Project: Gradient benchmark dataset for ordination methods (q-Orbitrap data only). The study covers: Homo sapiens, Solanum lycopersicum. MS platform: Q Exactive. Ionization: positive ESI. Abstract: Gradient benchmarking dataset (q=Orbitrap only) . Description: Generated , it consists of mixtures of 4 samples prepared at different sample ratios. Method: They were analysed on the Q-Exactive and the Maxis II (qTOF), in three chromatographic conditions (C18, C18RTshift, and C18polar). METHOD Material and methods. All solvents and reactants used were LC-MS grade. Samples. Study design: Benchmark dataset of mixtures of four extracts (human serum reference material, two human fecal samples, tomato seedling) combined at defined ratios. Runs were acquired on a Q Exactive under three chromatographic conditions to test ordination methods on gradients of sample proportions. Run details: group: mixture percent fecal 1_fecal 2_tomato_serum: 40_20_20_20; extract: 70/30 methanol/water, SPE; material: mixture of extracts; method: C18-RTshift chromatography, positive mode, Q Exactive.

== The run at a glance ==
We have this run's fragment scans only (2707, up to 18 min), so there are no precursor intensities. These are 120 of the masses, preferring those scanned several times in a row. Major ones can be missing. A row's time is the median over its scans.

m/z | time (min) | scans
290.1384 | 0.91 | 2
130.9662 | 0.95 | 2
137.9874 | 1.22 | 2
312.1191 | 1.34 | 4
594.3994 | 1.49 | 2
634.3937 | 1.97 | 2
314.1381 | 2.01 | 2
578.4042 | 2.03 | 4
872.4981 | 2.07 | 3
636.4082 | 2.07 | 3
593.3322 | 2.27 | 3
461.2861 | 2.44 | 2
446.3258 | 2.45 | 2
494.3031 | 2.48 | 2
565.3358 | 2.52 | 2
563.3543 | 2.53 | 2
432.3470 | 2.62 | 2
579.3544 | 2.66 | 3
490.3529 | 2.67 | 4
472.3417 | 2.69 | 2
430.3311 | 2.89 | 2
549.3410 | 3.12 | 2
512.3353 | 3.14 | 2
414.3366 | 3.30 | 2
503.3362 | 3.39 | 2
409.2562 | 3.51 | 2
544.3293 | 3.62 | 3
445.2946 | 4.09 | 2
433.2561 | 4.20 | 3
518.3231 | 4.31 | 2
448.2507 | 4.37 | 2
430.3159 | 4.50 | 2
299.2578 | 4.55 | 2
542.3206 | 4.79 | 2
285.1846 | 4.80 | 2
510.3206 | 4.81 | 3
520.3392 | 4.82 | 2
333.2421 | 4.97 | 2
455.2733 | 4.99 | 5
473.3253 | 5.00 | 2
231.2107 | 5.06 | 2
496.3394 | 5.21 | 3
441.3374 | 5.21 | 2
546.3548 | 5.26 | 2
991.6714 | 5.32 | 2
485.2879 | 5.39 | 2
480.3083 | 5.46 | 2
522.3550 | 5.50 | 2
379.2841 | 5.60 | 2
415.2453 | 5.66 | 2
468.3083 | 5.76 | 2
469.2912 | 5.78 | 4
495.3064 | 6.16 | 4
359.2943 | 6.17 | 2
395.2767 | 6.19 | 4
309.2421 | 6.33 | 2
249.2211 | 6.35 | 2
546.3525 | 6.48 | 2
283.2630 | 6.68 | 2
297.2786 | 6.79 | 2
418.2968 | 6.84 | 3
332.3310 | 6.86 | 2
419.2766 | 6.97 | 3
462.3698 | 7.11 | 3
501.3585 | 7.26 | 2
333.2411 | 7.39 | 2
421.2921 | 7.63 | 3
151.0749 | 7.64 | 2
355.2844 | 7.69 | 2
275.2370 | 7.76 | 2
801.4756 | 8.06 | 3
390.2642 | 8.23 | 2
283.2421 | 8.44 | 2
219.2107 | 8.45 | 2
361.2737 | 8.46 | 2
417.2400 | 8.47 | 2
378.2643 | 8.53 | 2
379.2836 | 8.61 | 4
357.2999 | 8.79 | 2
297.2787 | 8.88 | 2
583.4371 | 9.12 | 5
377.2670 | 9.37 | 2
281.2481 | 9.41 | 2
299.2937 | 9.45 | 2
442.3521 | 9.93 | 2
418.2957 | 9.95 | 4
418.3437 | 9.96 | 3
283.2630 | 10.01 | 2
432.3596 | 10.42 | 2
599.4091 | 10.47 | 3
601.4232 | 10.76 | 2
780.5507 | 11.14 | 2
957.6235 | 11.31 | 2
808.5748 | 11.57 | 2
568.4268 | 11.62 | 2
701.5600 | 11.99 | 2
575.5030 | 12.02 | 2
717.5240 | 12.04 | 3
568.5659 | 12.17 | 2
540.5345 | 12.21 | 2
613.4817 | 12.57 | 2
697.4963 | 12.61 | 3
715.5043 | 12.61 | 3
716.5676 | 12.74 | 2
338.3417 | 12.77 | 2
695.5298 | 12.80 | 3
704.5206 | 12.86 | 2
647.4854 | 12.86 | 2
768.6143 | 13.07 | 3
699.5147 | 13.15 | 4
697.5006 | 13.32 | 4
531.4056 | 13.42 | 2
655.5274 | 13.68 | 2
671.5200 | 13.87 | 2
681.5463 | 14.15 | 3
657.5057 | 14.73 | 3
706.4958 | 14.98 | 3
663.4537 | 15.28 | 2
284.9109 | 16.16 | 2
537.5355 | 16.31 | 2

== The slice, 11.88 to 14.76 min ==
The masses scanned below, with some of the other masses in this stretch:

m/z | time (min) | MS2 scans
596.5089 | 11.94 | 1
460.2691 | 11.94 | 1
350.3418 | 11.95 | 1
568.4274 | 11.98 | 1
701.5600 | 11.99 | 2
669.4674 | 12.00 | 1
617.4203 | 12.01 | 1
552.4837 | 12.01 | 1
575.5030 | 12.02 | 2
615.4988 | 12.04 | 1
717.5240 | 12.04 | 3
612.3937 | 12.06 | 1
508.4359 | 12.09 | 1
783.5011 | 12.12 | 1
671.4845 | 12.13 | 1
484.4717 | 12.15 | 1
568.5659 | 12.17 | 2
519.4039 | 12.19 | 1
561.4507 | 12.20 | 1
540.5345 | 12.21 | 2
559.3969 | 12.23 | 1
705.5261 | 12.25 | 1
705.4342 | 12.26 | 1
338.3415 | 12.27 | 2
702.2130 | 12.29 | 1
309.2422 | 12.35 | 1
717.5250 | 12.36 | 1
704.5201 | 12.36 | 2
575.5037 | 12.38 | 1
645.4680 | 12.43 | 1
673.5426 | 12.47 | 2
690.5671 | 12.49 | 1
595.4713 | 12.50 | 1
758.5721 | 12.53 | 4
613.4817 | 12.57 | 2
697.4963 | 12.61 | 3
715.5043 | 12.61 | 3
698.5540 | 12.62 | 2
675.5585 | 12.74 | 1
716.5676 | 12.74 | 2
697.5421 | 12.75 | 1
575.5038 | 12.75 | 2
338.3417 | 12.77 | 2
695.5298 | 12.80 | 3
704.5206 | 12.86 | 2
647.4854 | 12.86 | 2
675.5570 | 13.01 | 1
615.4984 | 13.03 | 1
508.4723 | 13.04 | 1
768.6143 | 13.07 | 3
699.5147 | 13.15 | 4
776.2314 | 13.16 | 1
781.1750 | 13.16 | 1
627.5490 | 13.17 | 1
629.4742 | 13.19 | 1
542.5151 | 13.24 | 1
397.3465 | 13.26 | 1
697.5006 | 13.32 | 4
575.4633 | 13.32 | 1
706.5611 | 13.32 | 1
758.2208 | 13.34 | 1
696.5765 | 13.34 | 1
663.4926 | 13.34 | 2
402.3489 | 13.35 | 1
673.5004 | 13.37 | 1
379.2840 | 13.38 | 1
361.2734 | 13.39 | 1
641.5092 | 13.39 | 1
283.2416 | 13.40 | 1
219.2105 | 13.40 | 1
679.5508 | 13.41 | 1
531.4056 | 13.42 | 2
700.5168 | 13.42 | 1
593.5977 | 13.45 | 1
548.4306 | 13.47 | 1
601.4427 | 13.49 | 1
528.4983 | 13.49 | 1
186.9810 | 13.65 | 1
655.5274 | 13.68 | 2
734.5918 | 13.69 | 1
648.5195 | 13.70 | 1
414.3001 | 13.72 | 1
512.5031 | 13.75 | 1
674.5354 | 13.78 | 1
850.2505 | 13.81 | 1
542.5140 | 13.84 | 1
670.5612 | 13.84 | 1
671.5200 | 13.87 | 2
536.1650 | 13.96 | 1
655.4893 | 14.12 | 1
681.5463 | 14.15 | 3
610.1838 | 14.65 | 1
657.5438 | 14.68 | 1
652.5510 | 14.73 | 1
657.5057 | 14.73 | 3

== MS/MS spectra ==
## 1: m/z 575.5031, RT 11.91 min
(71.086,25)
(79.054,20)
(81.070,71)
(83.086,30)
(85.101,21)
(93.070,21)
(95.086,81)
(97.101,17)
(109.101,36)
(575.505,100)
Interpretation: Ion formula probably C37H67O4+. The call may need more than this one scan. Confidence 0.82.
Annotated peaks:
- m/z 575.505 precursor
- m/z 109.101 C8H13+
- m/z 97.101 C7H13+
- m/z 95.086 C7H11+
- m/z 93.070 C7H9+
- m/z 85.101 C6H13+
- m/z 83.086 C6H11+
- m/z 81.070 C6H9+
- m/z 79.054 C6H7+
- m/z 71.086 C5H11+

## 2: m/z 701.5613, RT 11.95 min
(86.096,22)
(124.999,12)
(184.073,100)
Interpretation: Lipid: SM 34:2;O2 (C39H77N2O6P, [M+H]+).
Annotated peaks:
- m/z 184.073 C5H15NO4P+
- m/z 124.999 C2H6O4P+
- m/z 86.096 C5H12N+

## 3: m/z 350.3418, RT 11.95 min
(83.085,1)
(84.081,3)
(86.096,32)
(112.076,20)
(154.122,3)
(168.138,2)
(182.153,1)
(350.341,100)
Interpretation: Likely formula C23H43NO ([M+H]+, ion C23H44NO+). Confidence 0.87. Class: Piperidines.
Annotated peaks:
- m/z 350.341 precursor
- m/z 182.153 C11H20NO+ loss of C12H24
- m/z 168.138 C10H18NO+ loss of C13H26
- m/z 154.122 C9H16NO+ loss of C14H28
- m/z 112.076 C6H10NO+
- m/z 86.096 C5H12N+
- m/z 84.081 C5H10N+
- m/z 83.085 C6H11+

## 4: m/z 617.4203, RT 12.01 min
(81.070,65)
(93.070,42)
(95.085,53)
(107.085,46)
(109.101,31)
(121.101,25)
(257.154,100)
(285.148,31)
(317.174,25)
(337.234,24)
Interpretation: Ion formula probably C40H57O5+. A better scan would help confirm this. Confidence 0.75.
Annotated peaks:
- m/z 317.174 C19H25O4+
- m/z 285.148 C18H21O3+
- m/z 257.154 C17H21O2+
- m/z 109.101 C8H13+
- m/z 107.085 C8H11+
- m/z 95.085 C7H11+
- m/z 93.070 C7H9+
- m/z 81.070 C6H9+

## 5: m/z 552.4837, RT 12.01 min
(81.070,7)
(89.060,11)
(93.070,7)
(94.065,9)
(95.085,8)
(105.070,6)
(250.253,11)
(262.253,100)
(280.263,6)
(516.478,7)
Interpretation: Composition C30H66NO7+; not identified further. Confidence 0.93. Class: Organooxygen compounds. A better scan would help confirm this.
Annotated peaks:
- m/z 280.263 C18H34NO+
- m/z 262.253 C18H32N+
- m/z 250.253 C17H32N+
- m/z 105.070 C8H9+
- m/z 95.085 C7H11+
- m/z 93.070 C7H9+
- m/z 81.070 C6H9+

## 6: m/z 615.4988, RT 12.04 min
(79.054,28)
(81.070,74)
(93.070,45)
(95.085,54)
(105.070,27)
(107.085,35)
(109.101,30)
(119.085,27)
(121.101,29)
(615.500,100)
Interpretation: Composition C39H67O5+; not identified further. Confidence 0.99. Class: Glycerolipids.
Annotated peaks:
- m/z 615.500 precursor
- m/z 119.085 C9H11+
- m/z 109.101 C8H13+
- m/z 107.085 C8H11+
- m/z 105.070 C8H9+
- m/z 95.085 C7H11+
- m/z 93.070 C7H9+
- m/z 81.070 C6H9+
- m/z 79.054 C6H7+

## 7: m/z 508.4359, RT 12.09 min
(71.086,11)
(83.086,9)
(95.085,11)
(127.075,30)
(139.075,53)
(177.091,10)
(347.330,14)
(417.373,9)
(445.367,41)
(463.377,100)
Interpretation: Ion formula probably C31H58NO4+. Confidence 0.83.
Annotated peaks:
- m/z 463.377 C29H51O4+ loss of C2H7N
- m/z 445.367 C29H49O3+
- m/z 417.373 C28H49O2+ loss of C3H9NO2
- m/z 347.330 C24H43O+ loss of C7H15NO3
- m/z 177.091 C11H13O2+
- m/z 139.075 C8H11O2+
- m/z 127.075 C7H11O2+
- m/z 95.085 C7H11+
- m/z 83.086 C6H11+
- m/z 71.086 C5H11+

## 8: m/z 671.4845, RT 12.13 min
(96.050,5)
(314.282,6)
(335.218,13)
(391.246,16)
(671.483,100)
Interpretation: Ion formula probably C39H68NaO7+. Confidence 0.51.
Annotated peaks:
- m/z 671.483 precursor
- m/z 391.246 C21H36NaO5+
- m/z 335.218 C18H32NaO4+
Structure candidates for C39H68O7 [M+Na]+, most likely first:
- Uvaricin, CCCCCCCCCCC(OC(C)=O)C1CCC(C2CCC(C(O)CCCCCCCCCCCCC3=CC(C)OC3=O)O2)O1, p=32%
- something else, p=68%

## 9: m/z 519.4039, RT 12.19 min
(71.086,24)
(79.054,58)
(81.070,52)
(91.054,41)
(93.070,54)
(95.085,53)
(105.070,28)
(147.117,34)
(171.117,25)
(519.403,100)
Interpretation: Ion formula probably C32H55O5+. Confidence 0.85.
Annotated peaks:
- m/z 519.403 precursor
- m/z 171.117 C13H15+
- m/z 147.117 C11H15+
- m/z 105.070 C8H9+
- m/z 95.085 C7H11+
- m/z 93.070 C7H9+
- m/z 91.054 C7H7+
- m/z 81.070 C6H9+
- m/z 79.054 C6H7+
- m/z 71.086 C5H11+

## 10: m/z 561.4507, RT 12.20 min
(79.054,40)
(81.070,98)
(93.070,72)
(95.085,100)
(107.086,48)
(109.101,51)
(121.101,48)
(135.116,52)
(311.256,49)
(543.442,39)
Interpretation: Composition C35H61O5+; not identified further. Confidence 0.99. Class: Glycerolipids.
Annotated peaks:
- m/z 109.101 C8H13+
- m/z 107.086 C8H11+
- m/z 95.085 C7H11+
- m/z 93.070 C7H9+
- m/z 81.070 C6H9+
- m/z 79.054 C6H7+

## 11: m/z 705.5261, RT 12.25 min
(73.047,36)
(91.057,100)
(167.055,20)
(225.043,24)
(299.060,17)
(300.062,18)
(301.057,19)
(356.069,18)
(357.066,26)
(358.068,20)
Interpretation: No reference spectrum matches. Formula: undetermined.

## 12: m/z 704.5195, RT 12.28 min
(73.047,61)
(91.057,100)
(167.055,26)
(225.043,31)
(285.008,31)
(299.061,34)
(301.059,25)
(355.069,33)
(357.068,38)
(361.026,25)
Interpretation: Ion formula probably C38H75NO8P+. A better scan would help confirm this.

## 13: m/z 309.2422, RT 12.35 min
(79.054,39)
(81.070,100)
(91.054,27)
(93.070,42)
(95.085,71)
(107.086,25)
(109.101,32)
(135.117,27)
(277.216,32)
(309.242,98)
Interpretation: Composition C19H33O3+; not identified further. Confidence 1.00.
Annotated peaks:
- m/z 309.242 precursor
- m/z 277.216 C18H29O2+ loss of CH4O
- m/z 109.101 C8H13+
- m/z 107.086 C8H11+
- m/z 95.085 C7H11+
- m/z 93.070 C7H9+
- m/z 91.054 C7H7+
- m/z 81.070 C6H9+
- m/z 79.054 C6H7+

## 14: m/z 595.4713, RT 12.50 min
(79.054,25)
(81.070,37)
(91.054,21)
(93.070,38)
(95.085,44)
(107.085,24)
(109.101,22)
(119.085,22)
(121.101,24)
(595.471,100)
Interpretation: Composition C39H63O4+; not identified further. Confidence 1.00. Class: Glycerolipids.
Annotated peaks:
- m/z 595.471 precursor
- m/z 119.085 C9H11+
- m/z 109.101 C8H13+
- m/z 107.085 C8H11+
- m/z 95.085 C7H11+
- m/z 93.070 C7H9+
- m/z 91.054 C7H7+
- m/z 81.070 C6H9+
- m/z 79.054 C6H7+

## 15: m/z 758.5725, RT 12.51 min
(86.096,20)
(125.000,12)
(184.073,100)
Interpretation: [M+H]+ of PC 34:2, C42H80NO8P. Confidence 0.97.
Annotated peaks:
- m/z 184.073 C5H15NO4P+
- m/z 125.000 C2H6O4P+
- m/z 86.096 C5H12N+

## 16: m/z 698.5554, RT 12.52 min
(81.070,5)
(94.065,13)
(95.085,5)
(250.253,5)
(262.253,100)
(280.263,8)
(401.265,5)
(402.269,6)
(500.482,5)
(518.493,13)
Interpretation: Likely formula C40H75NO8 ([M+H]+, ion C40H76NO8+). Confidence 0.99. Class: Sphingolipids.
Annotated peaks:
- m/z 518.493 C34H64NO2+ loss of C6H12O6
- m/z 500.482 C34H62NO+ loss of C6H14O7
- m/z 280.263 C18H34NO+
- m/z 262.253 C18H32N+
- m/z 250.253 C17H32N+
- m/z 95.085 C7H11+
- m/z 94.065 C6H8N+
- m/z 81.070 C6H9+

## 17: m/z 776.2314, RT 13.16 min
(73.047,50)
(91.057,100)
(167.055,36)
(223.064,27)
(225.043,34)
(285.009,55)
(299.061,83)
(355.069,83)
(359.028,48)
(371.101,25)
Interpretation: Likely siloxane background ion. Confidence 0.95.

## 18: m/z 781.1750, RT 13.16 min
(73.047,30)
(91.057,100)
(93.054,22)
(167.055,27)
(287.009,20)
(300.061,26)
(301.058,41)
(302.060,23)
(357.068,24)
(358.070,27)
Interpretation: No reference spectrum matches. Formula: undetermined. Fragments with one fitting formula: 93.054 C3H9O3+.

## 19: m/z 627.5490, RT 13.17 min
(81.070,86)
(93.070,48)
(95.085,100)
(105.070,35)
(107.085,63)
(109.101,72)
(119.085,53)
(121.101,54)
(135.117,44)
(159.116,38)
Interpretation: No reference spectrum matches. Tentative formulas, best first: C45H71O+, score 0.57. Assuming C45H71O+: fragments: 159.116 C12H15+, 119.085 C9H11+, 109.101 C8H13+, 107.085 C8H11+, 105.070 C8H9+, 95.085 C7H11+, 93.070 C7H9+, 81.070 C6H9+.

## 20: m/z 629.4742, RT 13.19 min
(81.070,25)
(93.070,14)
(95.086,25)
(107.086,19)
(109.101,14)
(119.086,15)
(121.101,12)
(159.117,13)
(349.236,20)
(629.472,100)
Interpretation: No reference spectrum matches. Formula: undetermined. Fragments with one fitting formula: 159.117 C12H15+, 119.086 C9H11+, 109.101 C8H13+, 107.086 C8H11+, 95.086 C7H11+, 93.070 C7H9+, 81.070 C6H9+.

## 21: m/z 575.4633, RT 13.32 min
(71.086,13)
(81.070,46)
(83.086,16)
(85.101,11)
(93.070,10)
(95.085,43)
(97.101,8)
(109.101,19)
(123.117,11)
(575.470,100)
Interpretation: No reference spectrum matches. Tentative formulas, best first: C31H63N2O7+, score 0.41. Fragments with one fitting formula: 109.101 C8H13+, 97.101 C7H13+, 95.085 C7H11+, 93.070 C7H9+, 85.101 C6H13+, 83.086 C6H11+, 81.070 C6H9+, 71.086 C5H11+.

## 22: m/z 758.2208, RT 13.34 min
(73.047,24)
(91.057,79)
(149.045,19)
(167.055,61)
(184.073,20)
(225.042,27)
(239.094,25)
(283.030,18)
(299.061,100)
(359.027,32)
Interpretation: Likely siloxane background ion. Confidence 0.95.

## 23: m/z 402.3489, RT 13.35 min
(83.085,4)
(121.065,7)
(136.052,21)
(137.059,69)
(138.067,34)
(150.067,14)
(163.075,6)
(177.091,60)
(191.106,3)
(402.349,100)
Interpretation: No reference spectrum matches. Formula: undetermined. Fragments with one fitting formula: 121.065 C8H9O+, 83.085 C6H11+.

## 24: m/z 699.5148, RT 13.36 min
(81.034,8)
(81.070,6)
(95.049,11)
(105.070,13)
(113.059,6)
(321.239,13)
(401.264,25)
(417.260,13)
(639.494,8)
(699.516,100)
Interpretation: Ion formula probably C41H72NaO7+. A better scan would help confirm this. Confidence 0.68.
Annotated peaks:
- m/z 699.516 precursor
- m/z 639.494 C39H68NaO5+ loss of C2H4O2
- m/z 417.260 C23H38NaO5+
- m/z 401.264 C23H38NaO4+
- m/z 321.239 C18H34NaO3+
- m/z 113.059 C6H9O2+
- m/z 105.070 C8H9+
- m/z 95.049 C6H7O+
- m/z 81.070 C6H9+
- m/z 81.034 C5H5O+

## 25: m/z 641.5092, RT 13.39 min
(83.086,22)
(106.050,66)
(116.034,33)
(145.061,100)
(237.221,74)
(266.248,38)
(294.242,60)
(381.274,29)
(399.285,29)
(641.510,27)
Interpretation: Likely formula C36H68N2O7 ([M+H]+, ion C36H69N2O7+). Confidence 0.98. Class: Carboxylic acids and derivatives.
Annotated peaks:
- m/z 641.510 precursor
- m/z 399.285 C21H39N2O5+
- m/z 381.274 C21H37N2O4+
- m/z 294.242 C18H32NO2+
- m/z 266.248 C17H32NO+
- m/z 237.221 C16H29O+
- m/z 145.061 C5H9N2O3+
- m/z 116.034 C4H6NO3+
- m/z 106.050 C3H8NO3+
- m/z 83.086 C6H11+
Structure candidates for C36H68N2O7 [M+H]+, most likely first:
- CC(C)CCCCCCCCCCCC(=O)OC(CCCCCCCCCCC(C)C)CC(=O)NCC(=O)NC(CO)C(=O)O, p=10%
- Topostin D (D640), CCCCCCCCCCCCCC(CC(=O)NCC(=O)NC(CO)C(=O)O)OC(=O)CCCCCCCCCCCC(C)C, p=8%
- something else, p=82%

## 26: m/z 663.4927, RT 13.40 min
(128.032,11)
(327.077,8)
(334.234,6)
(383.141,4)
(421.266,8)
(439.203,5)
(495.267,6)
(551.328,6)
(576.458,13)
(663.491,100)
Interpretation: Appears at about the same time as scan 25, and the two masses fit one molecule, C36H68N2O7, as [M+H]+ there and [M+Na]+ here. [M+Na]+ of C36H68N2O7; a weak lead is CCCCCCCCCCCC(=O)OC(CCCCCCCCCC)CCCCCCCC(=O)NCC(=O)NC(CO)C(=O)O or something close to it. Confidence 0.52. Class: Carboxylic acids and derivatives. Another ion of the same compound would help confirm this.
Annotated peaks:
- m/z 663.491 precursor
- m/z 576.458 C33H63NNaO5+ loss of C3H5NO2
- m/z 421.266 C21H38N2NaO5+
- m/z 334.234 C18H33NNaO3+
- m/z 128.032 C3H7NNaO3+

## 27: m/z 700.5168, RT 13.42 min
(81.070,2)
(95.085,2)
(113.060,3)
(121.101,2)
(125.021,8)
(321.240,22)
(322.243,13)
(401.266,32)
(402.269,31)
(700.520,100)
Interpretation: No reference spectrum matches. Formula: undetermined. Fragments with one fitting formula: 113.060 C6H9O2+, 95.085 C7H11+, 81.070 C6H9+.

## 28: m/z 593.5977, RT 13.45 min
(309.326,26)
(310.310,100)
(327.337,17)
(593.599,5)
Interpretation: [M+H]+ of C38H76N2O2; a weak lead is CCCCCCCCCCCCCCCCCC(=O)NCCNC(=O)CCCCCCCCCCCCCCCCC or something close to it. Confidence 0.52. Class: Fatty Acyls.
Annotated peaks:
- m/z 593.599 precursor
- m/z 327.337 C20H43N2O+
- m/z 310.310 C20H40NO+
- m/z 309.326 C20H41N2+
Structure candidates for C38H76N2O2 [M+H]+, most likely first:
- CCCCCCCCCCCCCCCCCC(=O)NCCNC(=O)CCCCCCCCCCCCCCCCC, p=43%
- something else, p=57%

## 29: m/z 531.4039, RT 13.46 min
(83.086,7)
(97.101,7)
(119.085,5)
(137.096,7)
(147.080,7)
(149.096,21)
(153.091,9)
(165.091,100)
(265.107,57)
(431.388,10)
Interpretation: [M+H]+ of C33H54O5; a weak lead is Cc1c(C)c(OC(=O)CCC(=O)O)c(C)c2c1CCC(C)(CCCC(C)CCCC(C)CCCC(C)C)O2 or something close to it. Confidence 0.53. Class: Prenol lipids.
Annotated peaks:
- m/z 431.388 C29H51O2+ loss of C4H4O3
- m/z 265.107 C14H17O5+
- m/z 165.091 C10H13O2+
- m/z 153.091 C9H13O2+
- m/z 149.096 C10H13O+
- m/z 147.080 C10H11O+
- m/z 137.096 C9H13O+
- m/z 119.085 C9H11+
- m/z 97.101 C7H13+
- m/z 83.086 C6H11+

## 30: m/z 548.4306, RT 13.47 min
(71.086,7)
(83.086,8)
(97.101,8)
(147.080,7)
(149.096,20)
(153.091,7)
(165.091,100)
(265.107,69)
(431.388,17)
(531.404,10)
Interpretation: Comes out with scan 29, and the two masses fit one molecule, C33H54O5, as [M+H]+ there and [M+NH4]+ here. From this scan alone: [M+NH4]+ of C33H54O5; a weak lead is vitamin e succinate, Cc1c(C)c2c(c(C)c1OC(=O)CCC(=O)O)CCC(C)(CCCC(C)CCCC(C)CCCC(C)C)O2 or something close to it. Confidence 0.50. Class: Prenol lipids.
Annotated peaks:
- m/z 531.404 C33H55O5+ loss of NH3
- m/z 431.388 C29H51O2+ loss of C4H7NO3
- m/z 265.107 C14H17O5+
- m/z 165.091 C10H13O2+
- m/z 153.091 C9H13O2+
- m/z 149.096 C10H13O+
- m/z 147.080 C10H11O+
- m/z 97.101 C7H13+
- m/z 83.086 C6H11+
- m/z 71.086 C5H11+

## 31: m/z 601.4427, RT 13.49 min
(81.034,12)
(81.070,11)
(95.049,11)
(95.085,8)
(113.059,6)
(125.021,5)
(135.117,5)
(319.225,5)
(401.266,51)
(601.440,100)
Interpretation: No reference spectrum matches. Formula: undetermined. Fragments with one fitting formula: 113.059 C6H9O2+, 95.085 C7H11+, 95.049 C6H7O+, 81.070 C6H9+, 81.034 C5H5O+.

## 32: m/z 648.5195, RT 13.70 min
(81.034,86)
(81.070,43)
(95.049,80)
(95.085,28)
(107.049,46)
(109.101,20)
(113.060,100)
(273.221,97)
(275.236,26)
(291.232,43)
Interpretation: Ion formula probably C39H70NO6+. Confidence 0.54.
Annotated peaks:
- m/z 291.232 C19H31O2+
- m/z 275.236 C19H31O+
- m/z 273.221 C19H29O+
- m/z 113.060 C6H9O2+
- m/z 109.101 C8H13+
- m/z 107.049 C7H7O+
- m/z 95.085 C7H11+
- m/z 95.049 C6H7O+
- m/z 81.070 C6H9+
- m/z 81.034 C5H5O+

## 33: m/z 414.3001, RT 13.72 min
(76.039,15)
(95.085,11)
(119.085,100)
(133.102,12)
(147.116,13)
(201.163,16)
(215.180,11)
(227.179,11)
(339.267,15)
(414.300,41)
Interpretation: Composition C26H40NO3+; not identified further. Confidence 1.00. Class: Steroids and steroid derivatives.
Annotated peaks:
- m/z 414.300 precursor
- m/z 339.267 C24H35O+ loss of C2H5NO2
- m/z 227.179 C17H23+ loss of C9H17NO3
- m/z 201.163 C15H21+
- m/z 147.116 C11H15+
- m/z 119.085 C9H11+
- m/z 95.085 C7H11+
- m/z 76.039 C2H6NO2+

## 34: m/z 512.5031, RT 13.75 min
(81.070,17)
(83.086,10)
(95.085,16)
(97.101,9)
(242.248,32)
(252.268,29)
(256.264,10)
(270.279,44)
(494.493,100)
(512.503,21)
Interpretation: Likely formula C32H65NO3 ([M+H]+, ion C32H66NO3+). Confidence 0.98. Class: Sphingolipids.
Annotated peaks:
- m/z 512.503 precursor
- m/z 494.493 C32H64NO2+ loss of H2O
- m/z 270.279 C17H36NO+
- m/z 252.268 C17H34N+
- m/z 242.248 C15H32NO+
- m/z 97.101 C7H13+
- m/z 95.085 C7H11+
- m/z 83.086 C6H11+
- m/z 81.070 C6H9+

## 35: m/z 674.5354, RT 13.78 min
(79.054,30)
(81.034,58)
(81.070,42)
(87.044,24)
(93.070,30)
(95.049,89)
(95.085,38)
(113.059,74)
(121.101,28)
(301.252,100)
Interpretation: Formula only (level 4): C41H68O6, [M+NH4]+.
Annotated peaks:
- m/z 301.252 C21H33O+
- m/z 113.059 C6H9O2+
- m/z 95.085 C7H11+
- m/z 95.049 C6H7O+
- m/z 93.070 C7H9+
- m/z 87.044 C4H7O2+
- m/z 81.070 C6H9+
- m/z 81.034 C5H5O+
- m/z 79.054 C6H7+

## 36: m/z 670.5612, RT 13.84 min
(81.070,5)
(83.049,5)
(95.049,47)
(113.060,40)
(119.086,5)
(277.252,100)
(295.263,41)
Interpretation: Precursor ion composition C39H76NO7+; no structure assigned.
Annotated peaks:
- m/z 295.263 C19H35O2+
- m/z 277.252 C19H33O+
- m/z 119.086 C9H11+
- m/z 113.060 C6H9O2+
- m/z 95.049 C6H7O+
- m/z 83.049 C5H7O+
- m/z 81.070 C6H9+

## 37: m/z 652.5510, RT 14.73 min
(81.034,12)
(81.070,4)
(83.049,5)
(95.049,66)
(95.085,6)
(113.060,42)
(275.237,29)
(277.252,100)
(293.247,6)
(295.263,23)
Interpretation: Likely formula C39H70O6 ([M+NH4]+, ion C39H74NO6+). Confidence 0.79.
Annotated peaks:
- m/z 295.263 C19H35O2+
- m/z 293.247 C19H33O2+
- m/z 277.252 C19H33O+
- m/z 275.237 C19H31O+
- m/z 113.060 C6H9O2+
- m/z 95.085 C7H11+
- m/z 95.049 C6H7O+
- m/z 83.049 C5H7O+
- m/z 81.070 C6H9+
- m/z 81.034 C5H5O+
Structure candidates for C39H70O6 [M+NH4]+, most likely first:
- CCCCCCCCCCCCC(O)C1CCC(C2CCC(C(O)CCCCCCCCCCCCC3=CC(C)OC3=O)O2)O1 (in silico), p=16%
- something else, p=84%

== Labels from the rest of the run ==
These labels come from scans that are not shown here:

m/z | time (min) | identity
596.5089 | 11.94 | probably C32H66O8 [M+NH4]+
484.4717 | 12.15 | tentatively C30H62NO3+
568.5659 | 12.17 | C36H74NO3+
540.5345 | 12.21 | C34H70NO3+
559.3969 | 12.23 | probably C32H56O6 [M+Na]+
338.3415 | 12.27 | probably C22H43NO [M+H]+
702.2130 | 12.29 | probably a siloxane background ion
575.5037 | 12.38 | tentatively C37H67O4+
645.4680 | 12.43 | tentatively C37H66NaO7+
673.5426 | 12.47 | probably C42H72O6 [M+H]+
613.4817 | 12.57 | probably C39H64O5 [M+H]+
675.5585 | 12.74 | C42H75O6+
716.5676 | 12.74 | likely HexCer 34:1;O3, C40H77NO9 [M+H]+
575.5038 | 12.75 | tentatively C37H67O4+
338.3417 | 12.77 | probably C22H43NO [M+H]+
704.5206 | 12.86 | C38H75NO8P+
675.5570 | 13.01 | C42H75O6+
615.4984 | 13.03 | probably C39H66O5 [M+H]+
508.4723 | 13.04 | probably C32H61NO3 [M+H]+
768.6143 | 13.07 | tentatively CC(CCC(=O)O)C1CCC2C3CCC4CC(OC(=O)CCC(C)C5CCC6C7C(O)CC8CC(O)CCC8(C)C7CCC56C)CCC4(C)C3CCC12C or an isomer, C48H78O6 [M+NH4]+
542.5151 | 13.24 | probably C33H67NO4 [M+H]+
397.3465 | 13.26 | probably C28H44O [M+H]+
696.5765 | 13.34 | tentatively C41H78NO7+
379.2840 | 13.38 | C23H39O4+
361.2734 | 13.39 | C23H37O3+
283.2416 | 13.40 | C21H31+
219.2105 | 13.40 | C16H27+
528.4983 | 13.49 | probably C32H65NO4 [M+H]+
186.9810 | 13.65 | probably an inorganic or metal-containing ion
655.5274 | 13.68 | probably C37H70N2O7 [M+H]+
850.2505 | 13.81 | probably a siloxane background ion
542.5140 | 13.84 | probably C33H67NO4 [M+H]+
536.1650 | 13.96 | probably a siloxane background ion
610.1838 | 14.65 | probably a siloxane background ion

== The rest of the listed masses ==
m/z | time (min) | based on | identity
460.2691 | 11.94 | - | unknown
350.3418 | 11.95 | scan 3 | probably C23H43NO [M+H]+
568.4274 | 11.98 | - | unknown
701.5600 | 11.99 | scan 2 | SM 34:2;O2, C39H77N2O6P [M+H]+
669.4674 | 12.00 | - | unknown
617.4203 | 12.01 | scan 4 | tentatively C40H57O5+
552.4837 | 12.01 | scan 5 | probably C30H66NO7+
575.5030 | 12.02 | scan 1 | tentatively C37H67O4+
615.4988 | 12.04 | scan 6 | C39H67O5+
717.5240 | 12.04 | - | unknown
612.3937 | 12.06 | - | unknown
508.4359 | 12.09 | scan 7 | tentatively C31H58NO4+
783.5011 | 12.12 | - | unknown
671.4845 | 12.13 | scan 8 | tentatively C39H68NaO7+
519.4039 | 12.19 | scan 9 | tentatively C32H55O5+
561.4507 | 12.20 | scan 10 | C35H61O5+
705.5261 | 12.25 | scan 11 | unknown
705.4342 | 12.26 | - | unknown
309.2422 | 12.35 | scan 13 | C19H33O3+
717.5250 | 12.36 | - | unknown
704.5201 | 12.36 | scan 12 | tentatively C38H75NO8P+
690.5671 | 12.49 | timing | probably [M+NH4]+ of the molecule that gives 673.5426 (C42H72O6)
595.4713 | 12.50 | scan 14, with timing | probably [M+H-H2O]+ of the molecule that gives 613.4817 (C39H64O5)
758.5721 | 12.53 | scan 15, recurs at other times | PC 34:2, C42H80NO8P [M+H]+ (perhaps background, or a peak's tail)
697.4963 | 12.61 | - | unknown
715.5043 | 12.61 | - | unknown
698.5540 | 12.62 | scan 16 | probably C40H75NO8 [M+H]+
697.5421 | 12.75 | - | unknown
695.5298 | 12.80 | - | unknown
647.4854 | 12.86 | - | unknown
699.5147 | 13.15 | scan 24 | tentatively C41H72NaO7+
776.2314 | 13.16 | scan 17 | probably a siloxane background ion
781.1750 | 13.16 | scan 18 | unknown
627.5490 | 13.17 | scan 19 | unknown
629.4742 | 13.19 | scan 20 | unknown
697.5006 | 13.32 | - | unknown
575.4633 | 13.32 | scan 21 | unknown
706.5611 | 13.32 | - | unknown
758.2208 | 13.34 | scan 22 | probably a siloxane background ion
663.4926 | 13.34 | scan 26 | tentatively CCCCCCCCCCCC(=O)OC(CCCCCCCCCC)CCCCCCCC(=O)NCC(=O)NC(CO)C(=O)O or an isomer, C36H68N2O7 [M+Na]+
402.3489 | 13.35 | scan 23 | unknown
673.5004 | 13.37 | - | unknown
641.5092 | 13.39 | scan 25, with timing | probably [M+H]+ of the molecule that gives 663.4926 (C36H68N2O7)
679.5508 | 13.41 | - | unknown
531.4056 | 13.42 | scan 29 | tentatively Cc1c(C)c(OC(=O)CCC(=O)O)c(C)c2c1CCC(C)(CCCC(C)CCCC(C)CCCC(C)C)O2 or an isomer, C33H54O5 [M+H]+
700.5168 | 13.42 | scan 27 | unknown
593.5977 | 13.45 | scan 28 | tentatively CCCCCCCCCCCCCCCCCC(=O)NCCNC(=O)CCCCCCCCCCCCCCCCC or an isomer, C38H76N2O2 [M+H]+, usually a lab contaminant
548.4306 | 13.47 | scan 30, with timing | tentatively vitamin e succinate or an isomer, C33H54O5 [M+NH4]+, though it may just be [M+NH4]+ of the molecule that gives 531.4056 (C33H54O5)
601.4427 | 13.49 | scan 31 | unknown
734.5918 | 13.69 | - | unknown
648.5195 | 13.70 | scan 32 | tentatively C39H70NO6+
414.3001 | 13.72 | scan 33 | C26H40NO3+
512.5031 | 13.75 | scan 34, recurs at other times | probably C32H65NO3 [M+H]+ (perhaps background, or a peak's tail)
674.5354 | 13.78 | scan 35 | probably C41H68O6 [M+NH4]+
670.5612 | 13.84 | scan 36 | C39H76NO7+
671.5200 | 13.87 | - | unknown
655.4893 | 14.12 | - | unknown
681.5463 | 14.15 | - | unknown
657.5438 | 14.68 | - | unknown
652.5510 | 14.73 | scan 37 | probably C39H70O6 [M+NH4]+
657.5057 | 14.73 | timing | probably [M+Na]+ of the molecule that gives 652.5510 (C39H70O6)

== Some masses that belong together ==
- At 12.47 min, 2 masses probably come from one molecule, C42H72O6: 673.5426 [M+H]+ and 690.5671 [M+NH4]+.
- At 12.57 min, 2 masses probably come from one molecule, C39H64O5: 613.4817 [M+H]+ and 595.4713 [M+H-H2O]+.
- At 13.34 min, 2 masses probably come from one molecule, tentatively CCCCCCCCCCCC(=O)OC(CCCCCCCCCC)CCCCCCCC(=O)NCC(=O)NC(CO)C(=O)O or an isomer (C36H68N2O7): 663.4926 [M+Na]+ and 641.5092 [M+H]+.
- At 14.73 min, 2 masses probably come from one molecule, C39H70O6: 652.5510 [M+NH4]+ and 657.5057 [M+Na]+.